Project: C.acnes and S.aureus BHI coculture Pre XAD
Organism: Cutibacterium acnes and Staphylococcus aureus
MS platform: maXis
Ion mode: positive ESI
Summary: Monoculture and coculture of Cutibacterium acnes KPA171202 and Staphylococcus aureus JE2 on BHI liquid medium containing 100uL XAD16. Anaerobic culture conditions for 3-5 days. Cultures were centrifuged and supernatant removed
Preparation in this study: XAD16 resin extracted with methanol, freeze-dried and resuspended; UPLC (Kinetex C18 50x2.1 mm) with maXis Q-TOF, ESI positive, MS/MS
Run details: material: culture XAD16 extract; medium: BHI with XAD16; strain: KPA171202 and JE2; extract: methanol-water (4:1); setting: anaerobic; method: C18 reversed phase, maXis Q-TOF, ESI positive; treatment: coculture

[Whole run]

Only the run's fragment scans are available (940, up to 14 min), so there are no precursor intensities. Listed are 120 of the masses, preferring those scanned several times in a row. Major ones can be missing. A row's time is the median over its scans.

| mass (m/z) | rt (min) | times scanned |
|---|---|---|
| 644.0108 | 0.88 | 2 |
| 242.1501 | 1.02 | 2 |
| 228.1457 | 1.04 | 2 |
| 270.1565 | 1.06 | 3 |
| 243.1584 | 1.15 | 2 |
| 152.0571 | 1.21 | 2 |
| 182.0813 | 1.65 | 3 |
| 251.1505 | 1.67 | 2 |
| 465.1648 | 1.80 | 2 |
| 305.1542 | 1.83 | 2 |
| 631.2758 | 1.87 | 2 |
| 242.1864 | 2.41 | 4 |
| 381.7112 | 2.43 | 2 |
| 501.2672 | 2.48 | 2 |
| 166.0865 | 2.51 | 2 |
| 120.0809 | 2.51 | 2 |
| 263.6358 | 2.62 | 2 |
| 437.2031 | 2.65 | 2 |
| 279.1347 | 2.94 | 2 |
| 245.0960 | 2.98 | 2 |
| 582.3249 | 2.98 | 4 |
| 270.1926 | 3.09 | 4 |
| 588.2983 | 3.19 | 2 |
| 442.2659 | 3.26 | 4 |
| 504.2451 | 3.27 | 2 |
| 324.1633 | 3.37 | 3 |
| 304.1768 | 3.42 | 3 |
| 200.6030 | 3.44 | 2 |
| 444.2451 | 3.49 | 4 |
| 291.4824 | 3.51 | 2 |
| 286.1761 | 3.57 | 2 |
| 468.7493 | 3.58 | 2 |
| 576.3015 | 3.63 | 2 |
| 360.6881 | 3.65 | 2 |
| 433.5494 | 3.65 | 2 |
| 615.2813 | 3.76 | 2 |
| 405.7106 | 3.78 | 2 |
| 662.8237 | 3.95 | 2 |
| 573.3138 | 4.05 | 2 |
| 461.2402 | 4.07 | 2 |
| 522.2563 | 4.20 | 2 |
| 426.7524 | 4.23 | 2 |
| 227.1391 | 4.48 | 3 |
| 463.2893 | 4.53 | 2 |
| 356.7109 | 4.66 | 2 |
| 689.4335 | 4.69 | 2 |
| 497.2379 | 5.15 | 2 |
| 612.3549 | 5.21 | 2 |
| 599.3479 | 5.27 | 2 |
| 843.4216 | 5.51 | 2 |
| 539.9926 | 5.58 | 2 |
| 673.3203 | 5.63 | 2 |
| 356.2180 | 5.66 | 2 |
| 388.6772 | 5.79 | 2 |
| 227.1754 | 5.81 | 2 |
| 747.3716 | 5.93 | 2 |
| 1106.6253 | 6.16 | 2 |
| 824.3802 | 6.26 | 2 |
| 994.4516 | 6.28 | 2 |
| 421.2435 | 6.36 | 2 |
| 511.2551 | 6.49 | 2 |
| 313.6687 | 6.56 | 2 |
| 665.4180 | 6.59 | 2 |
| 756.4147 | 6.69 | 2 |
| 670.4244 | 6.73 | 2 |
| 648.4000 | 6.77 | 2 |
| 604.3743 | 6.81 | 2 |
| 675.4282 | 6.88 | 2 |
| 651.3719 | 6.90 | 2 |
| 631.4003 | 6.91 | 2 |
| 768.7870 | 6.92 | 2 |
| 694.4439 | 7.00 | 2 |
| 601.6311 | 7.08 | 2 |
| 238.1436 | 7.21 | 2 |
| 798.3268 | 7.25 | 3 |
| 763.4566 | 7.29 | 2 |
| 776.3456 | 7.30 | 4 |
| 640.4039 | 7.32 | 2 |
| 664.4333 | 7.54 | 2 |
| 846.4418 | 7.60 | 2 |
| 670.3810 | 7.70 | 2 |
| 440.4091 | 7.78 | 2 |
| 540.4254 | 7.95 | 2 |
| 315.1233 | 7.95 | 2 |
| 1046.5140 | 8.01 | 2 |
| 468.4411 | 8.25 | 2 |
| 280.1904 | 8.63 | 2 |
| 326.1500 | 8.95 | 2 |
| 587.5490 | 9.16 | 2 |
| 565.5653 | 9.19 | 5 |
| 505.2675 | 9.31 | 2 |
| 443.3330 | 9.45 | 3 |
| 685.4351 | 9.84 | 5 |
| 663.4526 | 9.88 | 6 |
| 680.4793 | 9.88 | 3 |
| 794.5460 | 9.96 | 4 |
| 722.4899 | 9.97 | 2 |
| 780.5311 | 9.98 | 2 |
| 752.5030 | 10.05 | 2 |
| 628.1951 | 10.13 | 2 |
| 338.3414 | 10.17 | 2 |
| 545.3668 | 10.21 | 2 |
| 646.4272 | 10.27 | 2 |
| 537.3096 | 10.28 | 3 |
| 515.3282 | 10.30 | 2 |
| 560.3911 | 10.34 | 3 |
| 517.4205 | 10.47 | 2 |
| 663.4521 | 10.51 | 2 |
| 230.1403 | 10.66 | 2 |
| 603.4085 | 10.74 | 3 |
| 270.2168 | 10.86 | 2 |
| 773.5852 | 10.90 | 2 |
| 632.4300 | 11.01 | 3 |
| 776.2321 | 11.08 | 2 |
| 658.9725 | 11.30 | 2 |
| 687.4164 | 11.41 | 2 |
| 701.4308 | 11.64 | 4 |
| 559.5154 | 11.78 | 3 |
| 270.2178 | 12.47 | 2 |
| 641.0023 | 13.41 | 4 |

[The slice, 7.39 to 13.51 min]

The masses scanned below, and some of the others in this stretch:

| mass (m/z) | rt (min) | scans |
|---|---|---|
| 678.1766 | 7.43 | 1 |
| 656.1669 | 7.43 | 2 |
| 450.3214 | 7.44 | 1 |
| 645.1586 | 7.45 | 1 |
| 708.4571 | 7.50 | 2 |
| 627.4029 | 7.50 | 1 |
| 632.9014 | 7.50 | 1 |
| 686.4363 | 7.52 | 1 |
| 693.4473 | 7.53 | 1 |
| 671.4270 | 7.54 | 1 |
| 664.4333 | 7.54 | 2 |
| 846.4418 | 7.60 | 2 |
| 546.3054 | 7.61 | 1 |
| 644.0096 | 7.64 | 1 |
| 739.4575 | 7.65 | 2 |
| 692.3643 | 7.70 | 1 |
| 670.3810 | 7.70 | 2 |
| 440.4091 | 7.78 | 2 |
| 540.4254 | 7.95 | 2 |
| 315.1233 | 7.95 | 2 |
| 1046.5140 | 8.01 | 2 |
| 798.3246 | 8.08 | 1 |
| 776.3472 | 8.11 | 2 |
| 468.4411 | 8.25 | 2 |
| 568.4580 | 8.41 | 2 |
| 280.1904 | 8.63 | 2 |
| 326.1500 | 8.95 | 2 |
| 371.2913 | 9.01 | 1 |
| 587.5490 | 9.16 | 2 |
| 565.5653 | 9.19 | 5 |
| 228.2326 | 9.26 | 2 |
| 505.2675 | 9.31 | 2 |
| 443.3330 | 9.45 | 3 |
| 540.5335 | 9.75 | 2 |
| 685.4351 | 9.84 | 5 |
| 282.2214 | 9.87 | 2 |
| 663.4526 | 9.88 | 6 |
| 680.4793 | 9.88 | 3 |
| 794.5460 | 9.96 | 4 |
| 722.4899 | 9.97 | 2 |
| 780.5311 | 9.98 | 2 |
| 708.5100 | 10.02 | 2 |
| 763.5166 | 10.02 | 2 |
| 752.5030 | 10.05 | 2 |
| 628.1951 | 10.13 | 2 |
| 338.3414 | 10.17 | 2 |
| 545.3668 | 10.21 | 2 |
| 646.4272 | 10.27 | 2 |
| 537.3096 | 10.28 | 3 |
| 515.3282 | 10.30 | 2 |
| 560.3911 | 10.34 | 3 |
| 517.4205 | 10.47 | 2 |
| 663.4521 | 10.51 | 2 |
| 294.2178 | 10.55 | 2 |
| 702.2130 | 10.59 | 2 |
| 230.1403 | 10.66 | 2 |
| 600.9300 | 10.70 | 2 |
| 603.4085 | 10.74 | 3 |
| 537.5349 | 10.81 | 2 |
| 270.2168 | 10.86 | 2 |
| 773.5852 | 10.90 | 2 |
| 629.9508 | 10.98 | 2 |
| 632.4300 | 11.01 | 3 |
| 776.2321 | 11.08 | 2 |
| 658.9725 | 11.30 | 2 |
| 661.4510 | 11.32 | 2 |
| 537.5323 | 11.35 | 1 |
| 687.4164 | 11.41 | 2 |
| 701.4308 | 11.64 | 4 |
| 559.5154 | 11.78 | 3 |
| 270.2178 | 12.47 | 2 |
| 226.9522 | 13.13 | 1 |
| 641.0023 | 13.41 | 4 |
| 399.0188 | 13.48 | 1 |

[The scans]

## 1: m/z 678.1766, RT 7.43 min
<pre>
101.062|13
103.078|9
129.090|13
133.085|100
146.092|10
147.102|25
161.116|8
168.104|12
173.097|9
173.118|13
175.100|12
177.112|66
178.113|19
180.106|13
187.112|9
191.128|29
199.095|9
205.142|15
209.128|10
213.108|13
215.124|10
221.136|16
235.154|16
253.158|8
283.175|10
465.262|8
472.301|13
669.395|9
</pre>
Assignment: Low-mass fragments fit 173.118 C9H17O3+, 147.102 C7H15O3+, 146.092 C5H12N3O2+. No confident formula. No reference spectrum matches.

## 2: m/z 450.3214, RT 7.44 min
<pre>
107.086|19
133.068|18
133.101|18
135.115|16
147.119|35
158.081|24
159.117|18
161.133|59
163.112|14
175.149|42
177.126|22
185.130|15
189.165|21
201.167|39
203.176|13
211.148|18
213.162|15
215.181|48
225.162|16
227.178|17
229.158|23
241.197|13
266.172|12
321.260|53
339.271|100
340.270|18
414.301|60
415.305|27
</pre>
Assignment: The ion is C26H44NO5+. This scan alone may not settle the call.

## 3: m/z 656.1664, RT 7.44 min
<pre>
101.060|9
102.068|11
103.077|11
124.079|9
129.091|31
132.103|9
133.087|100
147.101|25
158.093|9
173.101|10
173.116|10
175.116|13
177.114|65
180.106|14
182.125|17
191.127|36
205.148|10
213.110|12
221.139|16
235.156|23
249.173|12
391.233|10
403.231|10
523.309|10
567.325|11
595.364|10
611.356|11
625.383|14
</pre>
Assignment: Low-mass fragments fit 129.091 C7H13O2+, 101.060 C5H9O2+. No confident formula. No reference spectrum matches.

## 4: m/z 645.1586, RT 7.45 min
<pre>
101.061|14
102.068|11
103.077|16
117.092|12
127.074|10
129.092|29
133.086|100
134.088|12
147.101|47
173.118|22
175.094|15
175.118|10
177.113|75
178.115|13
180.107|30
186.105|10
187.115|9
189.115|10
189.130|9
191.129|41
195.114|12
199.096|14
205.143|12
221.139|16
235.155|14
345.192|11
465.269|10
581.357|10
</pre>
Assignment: Low-mass fragments fit 173.118 C9H17O3+, 133.086 C6H13O3+. Often a marker: 133.086 (polyethylene glycol unit); isomers are possible. No confident formula. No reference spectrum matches.

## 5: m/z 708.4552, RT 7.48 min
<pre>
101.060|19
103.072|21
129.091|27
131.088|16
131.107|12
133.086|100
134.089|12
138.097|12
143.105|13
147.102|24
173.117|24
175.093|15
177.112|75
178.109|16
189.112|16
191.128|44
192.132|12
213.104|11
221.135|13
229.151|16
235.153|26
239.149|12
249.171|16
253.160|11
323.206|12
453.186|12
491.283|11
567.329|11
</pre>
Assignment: Low-mass fragments fit 173.117 C9H17O3+, 147.102 C7H15O3+, 131.107 C7H15O2+, 101.060 C5H9O2+. No confident formula. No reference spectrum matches.

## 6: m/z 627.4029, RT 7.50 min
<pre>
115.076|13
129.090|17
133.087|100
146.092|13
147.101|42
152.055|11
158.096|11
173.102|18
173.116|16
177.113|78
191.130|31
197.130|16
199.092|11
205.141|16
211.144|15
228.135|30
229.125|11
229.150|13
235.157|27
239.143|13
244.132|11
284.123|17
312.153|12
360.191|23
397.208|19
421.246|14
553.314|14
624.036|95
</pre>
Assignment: Low-mass fragments fit 158.096 C11H12N+, 133.087 C6H13O3+, 115.076 C6H11O2+. Often a marker: 133.087 (polyethylene glycol unit); isomers are possible. No confident formula. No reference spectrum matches.

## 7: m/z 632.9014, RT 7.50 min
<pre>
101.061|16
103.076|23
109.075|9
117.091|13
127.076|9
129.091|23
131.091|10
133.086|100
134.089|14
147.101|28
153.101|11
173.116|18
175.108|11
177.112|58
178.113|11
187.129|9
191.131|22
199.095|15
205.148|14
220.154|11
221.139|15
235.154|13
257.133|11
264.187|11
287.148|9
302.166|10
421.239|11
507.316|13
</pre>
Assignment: Low-mass fragments fit 133.086 C6H13O3+, 129.091 C7H13O2+, 127.076 C7H11O2+, 117.091 C6H13O2+, 103.076 C5H11O2+. Often a marker: 133.086 (polyethylene glycol unit); isomers are possible. No confident formula. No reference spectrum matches.

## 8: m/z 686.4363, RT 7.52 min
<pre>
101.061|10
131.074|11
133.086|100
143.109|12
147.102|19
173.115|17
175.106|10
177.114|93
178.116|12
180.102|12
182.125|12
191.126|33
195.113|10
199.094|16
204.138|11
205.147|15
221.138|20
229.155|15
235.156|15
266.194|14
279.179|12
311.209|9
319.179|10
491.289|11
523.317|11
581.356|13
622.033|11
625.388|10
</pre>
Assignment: Low-mass fragments fit 147.102 C7H15O3+, 133.086 C6H13O3+. Often a marker: 133.086 (polyethylene glycol unit); isomers are possible. No confident formula. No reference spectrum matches.

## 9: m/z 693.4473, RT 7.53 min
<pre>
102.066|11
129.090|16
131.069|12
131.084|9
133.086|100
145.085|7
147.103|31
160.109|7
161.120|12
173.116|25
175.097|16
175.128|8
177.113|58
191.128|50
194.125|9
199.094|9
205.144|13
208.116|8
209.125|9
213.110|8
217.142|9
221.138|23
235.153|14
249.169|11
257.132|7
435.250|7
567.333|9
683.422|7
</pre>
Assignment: Low-mass fragments fit 133.086 C6H13O3+, 102.066 C3H8N3O+. Often a marker: 133.086 (polyethylene glycol unit); isomers are possible. No confident formula. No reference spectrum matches.

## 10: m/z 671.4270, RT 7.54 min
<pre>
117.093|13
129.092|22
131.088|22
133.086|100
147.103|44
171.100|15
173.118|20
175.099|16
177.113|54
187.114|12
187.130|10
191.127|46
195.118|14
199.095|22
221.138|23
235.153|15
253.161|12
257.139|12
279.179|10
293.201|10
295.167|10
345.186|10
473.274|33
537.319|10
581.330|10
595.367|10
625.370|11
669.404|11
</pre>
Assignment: Low-mass fragments fit 173.118 C9H17O3+, 129.092 C7H13O2+. No confident formula. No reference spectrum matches.

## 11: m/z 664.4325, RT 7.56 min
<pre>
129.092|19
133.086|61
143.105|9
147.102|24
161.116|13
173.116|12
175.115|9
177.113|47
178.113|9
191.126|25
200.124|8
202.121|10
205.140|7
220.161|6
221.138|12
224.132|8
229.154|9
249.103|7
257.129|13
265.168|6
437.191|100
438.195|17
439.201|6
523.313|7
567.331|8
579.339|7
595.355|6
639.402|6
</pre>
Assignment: Low-mass fragments fit 147.102 C7H15O3+, 129.092 C7H13O2+. No confident formula. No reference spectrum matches.

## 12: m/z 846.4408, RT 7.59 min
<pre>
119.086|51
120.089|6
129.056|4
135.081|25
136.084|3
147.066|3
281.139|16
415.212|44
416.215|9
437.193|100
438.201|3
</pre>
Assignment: Low-mass fragments fit 135.081 C9H11O+, 119.086 C9H11+. No confident formula. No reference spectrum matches.

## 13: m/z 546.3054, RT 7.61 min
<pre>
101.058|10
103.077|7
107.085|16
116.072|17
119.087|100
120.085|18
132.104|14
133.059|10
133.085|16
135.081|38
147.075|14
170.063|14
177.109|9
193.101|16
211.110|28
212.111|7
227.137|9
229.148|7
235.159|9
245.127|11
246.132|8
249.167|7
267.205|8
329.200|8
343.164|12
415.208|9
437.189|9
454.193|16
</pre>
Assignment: Ion formula probably C30H44NO8+. This scan alone may not settle the call.
Assigned peaks:
- 107.085 = C8H11+
- 119.087 = C9H11+
- 135.081 = C9H11O+
- 193.101 = C15H13+
- 343.164 = C16H25NO7+•

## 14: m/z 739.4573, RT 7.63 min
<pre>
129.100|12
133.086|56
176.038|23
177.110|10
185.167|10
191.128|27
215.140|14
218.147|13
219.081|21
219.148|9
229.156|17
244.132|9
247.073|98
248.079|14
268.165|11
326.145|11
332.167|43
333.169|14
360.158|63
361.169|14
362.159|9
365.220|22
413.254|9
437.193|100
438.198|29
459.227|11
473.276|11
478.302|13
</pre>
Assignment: Low-mass fragments fit 133.086 C6H13O3+. Often a marker: 133.086 (polyethylene glycol unit); isomers are possible. No confident formula. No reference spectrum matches.

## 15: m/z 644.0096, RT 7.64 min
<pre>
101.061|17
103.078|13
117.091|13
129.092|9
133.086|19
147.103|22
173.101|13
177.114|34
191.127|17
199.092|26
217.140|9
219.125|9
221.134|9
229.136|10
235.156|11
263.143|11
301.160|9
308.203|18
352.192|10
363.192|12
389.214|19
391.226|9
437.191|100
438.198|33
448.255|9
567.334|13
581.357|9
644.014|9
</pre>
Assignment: Low-mass fragments fit 117.091 C6H13O2+, 101.061 C5H9O2+. No confident formula. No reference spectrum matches.

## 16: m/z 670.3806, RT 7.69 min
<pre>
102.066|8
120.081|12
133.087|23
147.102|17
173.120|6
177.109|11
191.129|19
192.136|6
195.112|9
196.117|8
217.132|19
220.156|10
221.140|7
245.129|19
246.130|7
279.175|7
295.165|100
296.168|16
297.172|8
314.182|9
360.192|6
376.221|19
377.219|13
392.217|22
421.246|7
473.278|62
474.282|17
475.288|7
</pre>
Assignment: C35H52N5O8+; most likely C35H51N5O8 as [M+H]+. No structure assigned. Likely class: Polypeptides. This scan alone may not settle the call.
Assigned peaks:
- 102.066 = C3H8N3O+
- 120.081 = C8H10N+
- 147.102 = C7H15O3+
- 220.156 = C11H18N5+
- 245.129 = C14H17N2O2+
- 279.175 = C20H23O+
- 295.165 = C15H23N2O4+
- 360.192 = C19H26N3O4+
- 392.217 = C20H30N3O5+
- 421.246 = C21H33N4O5+

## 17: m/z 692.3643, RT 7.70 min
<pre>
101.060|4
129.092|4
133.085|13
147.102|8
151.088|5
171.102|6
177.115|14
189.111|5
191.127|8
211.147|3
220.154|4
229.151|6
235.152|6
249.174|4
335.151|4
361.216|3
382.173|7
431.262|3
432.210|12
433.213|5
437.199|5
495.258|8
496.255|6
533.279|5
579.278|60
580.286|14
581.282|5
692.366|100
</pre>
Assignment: Elutes with scan 16, and together they fit one molecule, C35H51N5O8, as [M+H]+ there and [M+Na]+ here. That would make the ion C35H51N5NaO8+.
Assigned peaks:
- 101.060 = C5H9O2+
- 129.092 = C7H13O2+
- 147.102 = C7H15O3+
- 151.088 = C8H11N2O+
- 171.102 = C9H15O3+
- 189.111 = C8H14N4Na+
- 191.127 = C8H16N4Na+
- 220.154 = C9H19N5Na+
- 361.216 = C25H29O2+
- 495.258 = C25H36N4NaO5+ loss of C10H15NO3
- 579.278 = C29H40N4NaO7+ loss of C6H11NO
- 580.286 = C29H41N4NaO7+•
- 692.366 = C35H51N5NaO8+ precursor

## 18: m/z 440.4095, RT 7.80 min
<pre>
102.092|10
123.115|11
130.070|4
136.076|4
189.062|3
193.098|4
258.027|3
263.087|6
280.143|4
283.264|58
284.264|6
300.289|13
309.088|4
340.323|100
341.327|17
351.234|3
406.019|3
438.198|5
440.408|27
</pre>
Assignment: C27H54NO3+; most likely C27H53NO3 as [M+H]+. No structure assigned. This scan alone may not settle the call.
Assigned peaks:
- 102.092 = C5H12NO+
- 283.264 = C18H35O2+ loss of C9H19NO
- 300.289 = C18H38NO2+ loss of C9H16O
- 340.323 = C21H42NO2+ loss of C6H12O
- 440.408 = C27H54NO3+ precursor
Ranked candidates for C27H53NO3 [M+H]+:
- CCCCCCCCCCCCCCCC(=O)OCCN1C(C)(C)CC(O)CC1(C)C (in silico), p=0.18
- not listed, p=0.82

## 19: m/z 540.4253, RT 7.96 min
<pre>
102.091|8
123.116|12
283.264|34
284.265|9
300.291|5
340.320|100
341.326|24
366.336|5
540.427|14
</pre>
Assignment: Ion formula probably C31H58NO6+. This scan alone may not settle the call.

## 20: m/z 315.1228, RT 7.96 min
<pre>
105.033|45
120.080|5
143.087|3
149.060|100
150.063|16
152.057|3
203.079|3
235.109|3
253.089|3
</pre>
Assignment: Likely Diethylene glycol dibenzoate, O=C(OCCOCCOC(=O)c1ccccc1)c1ccccc1 (C18H18O5, [M+H]+). This scan alone may not settle the call.
Assigned peaks:
- 105.033 = C7H5O+ benzoyl
- 149.060 = C9H9O2+ loss of C9H10O3
Ranked candidates for C18H18O5 [M+H]+:
- Diethylene glycol dibenzoate, O=C(OCCOCCOC(=O)c1ccccc1)c1ccccc1, p=0.72
- 2-[2-(2-benzoyloxyethoxy)ethyl]benzoic acid, O=C(OCCOCCc1ccccc1C(=O)O)c1ccccc1, p=0.06
- not listed, p=0.22

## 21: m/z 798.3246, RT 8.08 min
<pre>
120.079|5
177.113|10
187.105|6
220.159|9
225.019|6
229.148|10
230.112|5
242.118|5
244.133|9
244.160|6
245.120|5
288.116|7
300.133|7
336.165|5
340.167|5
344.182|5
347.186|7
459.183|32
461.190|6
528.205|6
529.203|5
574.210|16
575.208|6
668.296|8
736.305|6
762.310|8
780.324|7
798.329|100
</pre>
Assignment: Ion formula probably C35H49N7NaO13+. This ion alone may not settle the call.
Assigned peaks:
- 120.079 = C6H11NNa+
- 187.105 = C6H16N2NaO3+
- 242.118 = C15H16NO2+
- 244.133 = C15H18NO2+
- 300.133 = C14H19N3NaO3+
- 668.296 = C33H42N5O10+ loss of C2H7N2NaO3
- 736.305 = C34H45N6NaO11+•
- 798.329 = C35H49N7NaO13+ precursor

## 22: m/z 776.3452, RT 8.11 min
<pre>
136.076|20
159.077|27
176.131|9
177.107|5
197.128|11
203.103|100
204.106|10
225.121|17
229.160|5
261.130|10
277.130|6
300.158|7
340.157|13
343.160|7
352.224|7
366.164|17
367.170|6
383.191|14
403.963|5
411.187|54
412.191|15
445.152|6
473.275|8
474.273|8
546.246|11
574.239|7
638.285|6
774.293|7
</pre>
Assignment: C35H50N7O13+; most likely C35H49N7O13 as [M+H]+. No structure assigned. This scan alone may not settle the call.
Assigned peaks:
- 136.076 = C8H10NO+
- 159.077 = C6H11N2O3+
- 197.128 = C10H17N2O2+
- 203.103 = C8H15N2O4+
- 229.160 = C16H21O+
- 261.130 = C8H17N6O4+
- 343.160 = C13H27O10+
- 383.191 = C16H31O10+
- 546.246 = C27H36N3O9+
- 574.239 = C28H36N3O10+
- 638.285 = C32H40N5O9+ loss of C3H10N2O4

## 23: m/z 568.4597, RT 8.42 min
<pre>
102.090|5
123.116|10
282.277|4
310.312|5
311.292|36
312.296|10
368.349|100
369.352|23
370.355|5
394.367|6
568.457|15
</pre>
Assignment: Ion formula probably C33H62NO6+. This scan alone may not settle the call.

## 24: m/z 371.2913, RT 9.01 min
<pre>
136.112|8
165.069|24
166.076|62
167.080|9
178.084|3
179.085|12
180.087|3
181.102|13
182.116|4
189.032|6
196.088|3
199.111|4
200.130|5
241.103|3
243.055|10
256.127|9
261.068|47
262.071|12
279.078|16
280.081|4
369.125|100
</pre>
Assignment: Ion formula probably C20H39N2O4+. This ion alone may not settle the call. Some main peaks are unassigned, so the spectrum may be mixed.

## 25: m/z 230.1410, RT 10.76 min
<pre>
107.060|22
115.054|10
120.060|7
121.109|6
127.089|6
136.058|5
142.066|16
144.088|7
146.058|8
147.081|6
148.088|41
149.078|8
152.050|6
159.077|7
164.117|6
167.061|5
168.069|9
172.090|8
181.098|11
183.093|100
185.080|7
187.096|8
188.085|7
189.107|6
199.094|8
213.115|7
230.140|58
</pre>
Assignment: Ion formula probably C12H16N5+. This scan alone may not settle the call.

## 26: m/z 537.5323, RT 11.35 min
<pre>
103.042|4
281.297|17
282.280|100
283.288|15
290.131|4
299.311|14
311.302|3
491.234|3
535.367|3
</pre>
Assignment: [M+H]+ of C34H68N2O2; a weak lead is N-[2-(hexadecanoylamino)ethyl]hexadecanamide, CCCCCCCCCCCCCCCC(=O)NCCNC(=O)CCCCCCCCCCCCCCC or something close to it. Likely class: Fatty Acyls.
Assigned peaks:
- 282.280 = C18H36NO+

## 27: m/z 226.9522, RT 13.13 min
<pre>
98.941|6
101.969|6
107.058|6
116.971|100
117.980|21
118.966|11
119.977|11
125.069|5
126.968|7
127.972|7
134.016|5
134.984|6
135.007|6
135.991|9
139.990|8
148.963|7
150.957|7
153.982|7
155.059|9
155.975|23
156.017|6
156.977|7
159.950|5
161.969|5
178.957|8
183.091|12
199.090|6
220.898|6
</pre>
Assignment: Likely salt cluster ion.

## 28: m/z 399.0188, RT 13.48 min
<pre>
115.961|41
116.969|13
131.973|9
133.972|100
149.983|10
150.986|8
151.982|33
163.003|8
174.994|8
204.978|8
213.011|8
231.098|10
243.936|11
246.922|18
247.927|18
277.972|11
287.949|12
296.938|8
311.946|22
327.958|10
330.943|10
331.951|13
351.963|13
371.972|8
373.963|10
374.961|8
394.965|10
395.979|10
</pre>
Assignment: Likely inorganic or metal-containing ion.

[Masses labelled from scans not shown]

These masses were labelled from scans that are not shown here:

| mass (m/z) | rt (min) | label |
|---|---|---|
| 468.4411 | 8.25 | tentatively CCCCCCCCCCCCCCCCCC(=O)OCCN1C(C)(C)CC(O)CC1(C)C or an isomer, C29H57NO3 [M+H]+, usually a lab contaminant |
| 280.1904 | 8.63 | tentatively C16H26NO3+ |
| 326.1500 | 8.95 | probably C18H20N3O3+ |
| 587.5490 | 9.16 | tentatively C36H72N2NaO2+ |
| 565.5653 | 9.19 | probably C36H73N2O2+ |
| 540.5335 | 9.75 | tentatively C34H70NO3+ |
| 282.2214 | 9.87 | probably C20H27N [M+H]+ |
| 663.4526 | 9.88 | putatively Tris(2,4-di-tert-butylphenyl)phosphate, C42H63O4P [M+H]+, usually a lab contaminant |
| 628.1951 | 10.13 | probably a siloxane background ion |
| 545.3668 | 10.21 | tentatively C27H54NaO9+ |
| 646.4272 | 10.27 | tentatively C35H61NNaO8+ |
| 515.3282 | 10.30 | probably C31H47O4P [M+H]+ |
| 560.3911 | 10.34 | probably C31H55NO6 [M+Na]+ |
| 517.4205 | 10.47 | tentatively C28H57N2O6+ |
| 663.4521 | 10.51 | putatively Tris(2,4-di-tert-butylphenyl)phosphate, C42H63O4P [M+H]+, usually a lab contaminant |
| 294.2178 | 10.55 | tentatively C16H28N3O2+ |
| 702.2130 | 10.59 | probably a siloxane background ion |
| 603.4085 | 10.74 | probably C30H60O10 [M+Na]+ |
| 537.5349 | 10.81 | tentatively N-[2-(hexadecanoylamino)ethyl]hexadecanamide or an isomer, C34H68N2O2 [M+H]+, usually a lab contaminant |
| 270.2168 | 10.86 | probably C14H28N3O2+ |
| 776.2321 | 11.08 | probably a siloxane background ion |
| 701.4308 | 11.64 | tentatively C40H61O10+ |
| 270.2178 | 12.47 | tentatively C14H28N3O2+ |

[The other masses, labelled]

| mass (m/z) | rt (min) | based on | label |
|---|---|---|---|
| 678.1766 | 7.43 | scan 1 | unlabelled |
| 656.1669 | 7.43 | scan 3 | unlabelled |
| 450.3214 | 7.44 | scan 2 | probably C26H44NO5+ |
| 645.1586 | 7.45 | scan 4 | unlabelled |
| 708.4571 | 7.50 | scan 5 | unlabelled |
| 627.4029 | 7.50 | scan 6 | unlabelled |
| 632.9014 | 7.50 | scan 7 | unlabelled |
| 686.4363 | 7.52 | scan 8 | unlabelled |
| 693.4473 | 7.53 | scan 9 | unlabelled |
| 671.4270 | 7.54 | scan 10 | unlabelled |
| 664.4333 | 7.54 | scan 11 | unlabelled |
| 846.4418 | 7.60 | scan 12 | unlabelled |
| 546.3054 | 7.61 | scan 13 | tentatively C30H44NO8+ |
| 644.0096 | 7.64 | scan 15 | unlabelled |
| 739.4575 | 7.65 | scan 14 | unlabelled |
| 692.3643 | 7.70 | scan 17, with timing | probably [M+Na]+ of the molecule that gives 670.3810 (C35H51N5O8) |
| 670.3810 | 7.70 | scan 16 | probably C35H51N5O8 [M+H]+ |
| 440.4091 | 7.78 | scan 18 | probably C27H53NO3 [M+H]+ |
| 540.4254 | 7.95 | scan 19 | tentatively C31H58NO6+ |
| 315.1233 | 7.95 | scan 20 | likely Diethylene glycol dibenzoate, C18H18O5 [M+H]+, usually a lab contaminant |
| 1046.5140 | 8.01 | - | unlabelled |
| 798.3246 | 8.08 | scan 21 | tentatively C35H49N7NaO13+ |
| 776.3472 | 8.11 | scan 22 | probably C35H49N7O13 [M+H]+ |
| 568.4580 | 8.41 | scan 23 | tentatively C33H62NO6+ |
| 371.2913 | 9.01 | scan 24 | tentatively C20H39N2O4+ (the spectrum may be mixed) |
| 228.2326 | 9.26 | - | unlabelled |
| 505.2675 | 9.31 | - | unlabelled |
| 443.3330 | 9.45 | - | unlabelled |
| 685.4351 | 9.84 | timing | probably [M+Na]+ of the molecule that gives 663.4526 (putatively Tris(2,4-di-tert-butylphenyl)phosphate), usually a lab contaminant |
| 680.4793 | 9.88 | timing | probably [M+NH4]+ of the molecule that gives 663.4526 (putatively Tris(2,4-di-tert-butylphenyl)phosphate), usually a lab contaminant |
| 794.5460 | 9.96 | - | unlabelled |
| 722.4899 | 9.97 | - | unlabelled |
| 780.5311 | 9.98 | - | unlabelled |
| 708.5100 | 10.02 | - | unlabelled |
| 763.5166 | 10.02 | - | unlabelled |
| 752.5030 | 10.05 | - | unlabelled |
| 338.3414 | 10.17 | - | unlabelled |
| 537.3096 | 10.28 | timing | probably [M+Na]+ of the molecule that gives 515.3282 (C31H47O4P) |
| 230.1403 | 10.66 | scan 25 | tentatively C12H16N5+ |
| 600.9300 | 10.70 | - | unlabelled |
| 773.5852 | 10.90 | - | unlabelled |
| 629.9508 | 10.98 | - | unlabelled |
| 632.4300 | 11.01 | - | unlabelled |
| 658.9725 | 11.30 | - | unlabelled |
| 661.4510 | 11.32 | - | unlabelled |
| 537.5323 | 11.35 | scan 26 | tentatively N-[2-(hexadecanoylamino)ethyl]hexadecanamide or an isomer, C34H68N2O2 [M+H]+, usually a lab contaminant |
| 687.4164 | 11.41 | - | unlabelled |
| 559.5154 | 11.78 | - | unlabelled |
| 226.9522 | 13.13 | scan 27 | probably a salt cluster ion |
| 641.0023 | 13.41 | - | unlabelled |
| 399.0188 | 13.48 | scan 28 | probably an inorganic or metal-containing ion |

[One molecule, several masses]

- At 7.70 min, 2 masses probably come from one molecule, C35H51N5O8: 670.3810 [M+H]+ and 692.3643 [M+Na]+.
- At 9.88 min, 3 masses probably come from one molecule, putatively Tris(2,4-di-tert-butylphenyl)phosphate (C42H63O4P), usually a lab contaminant: 663.4526 [M+H]+, 685.4351 [M+Na]+ and 680.4793 [M+NH4]+.
- At 10.30 min, 2 masses probably come from one molecule, C31H47O4P: 515.3282 [M+H]+ and 537.3096 [M+Na]+.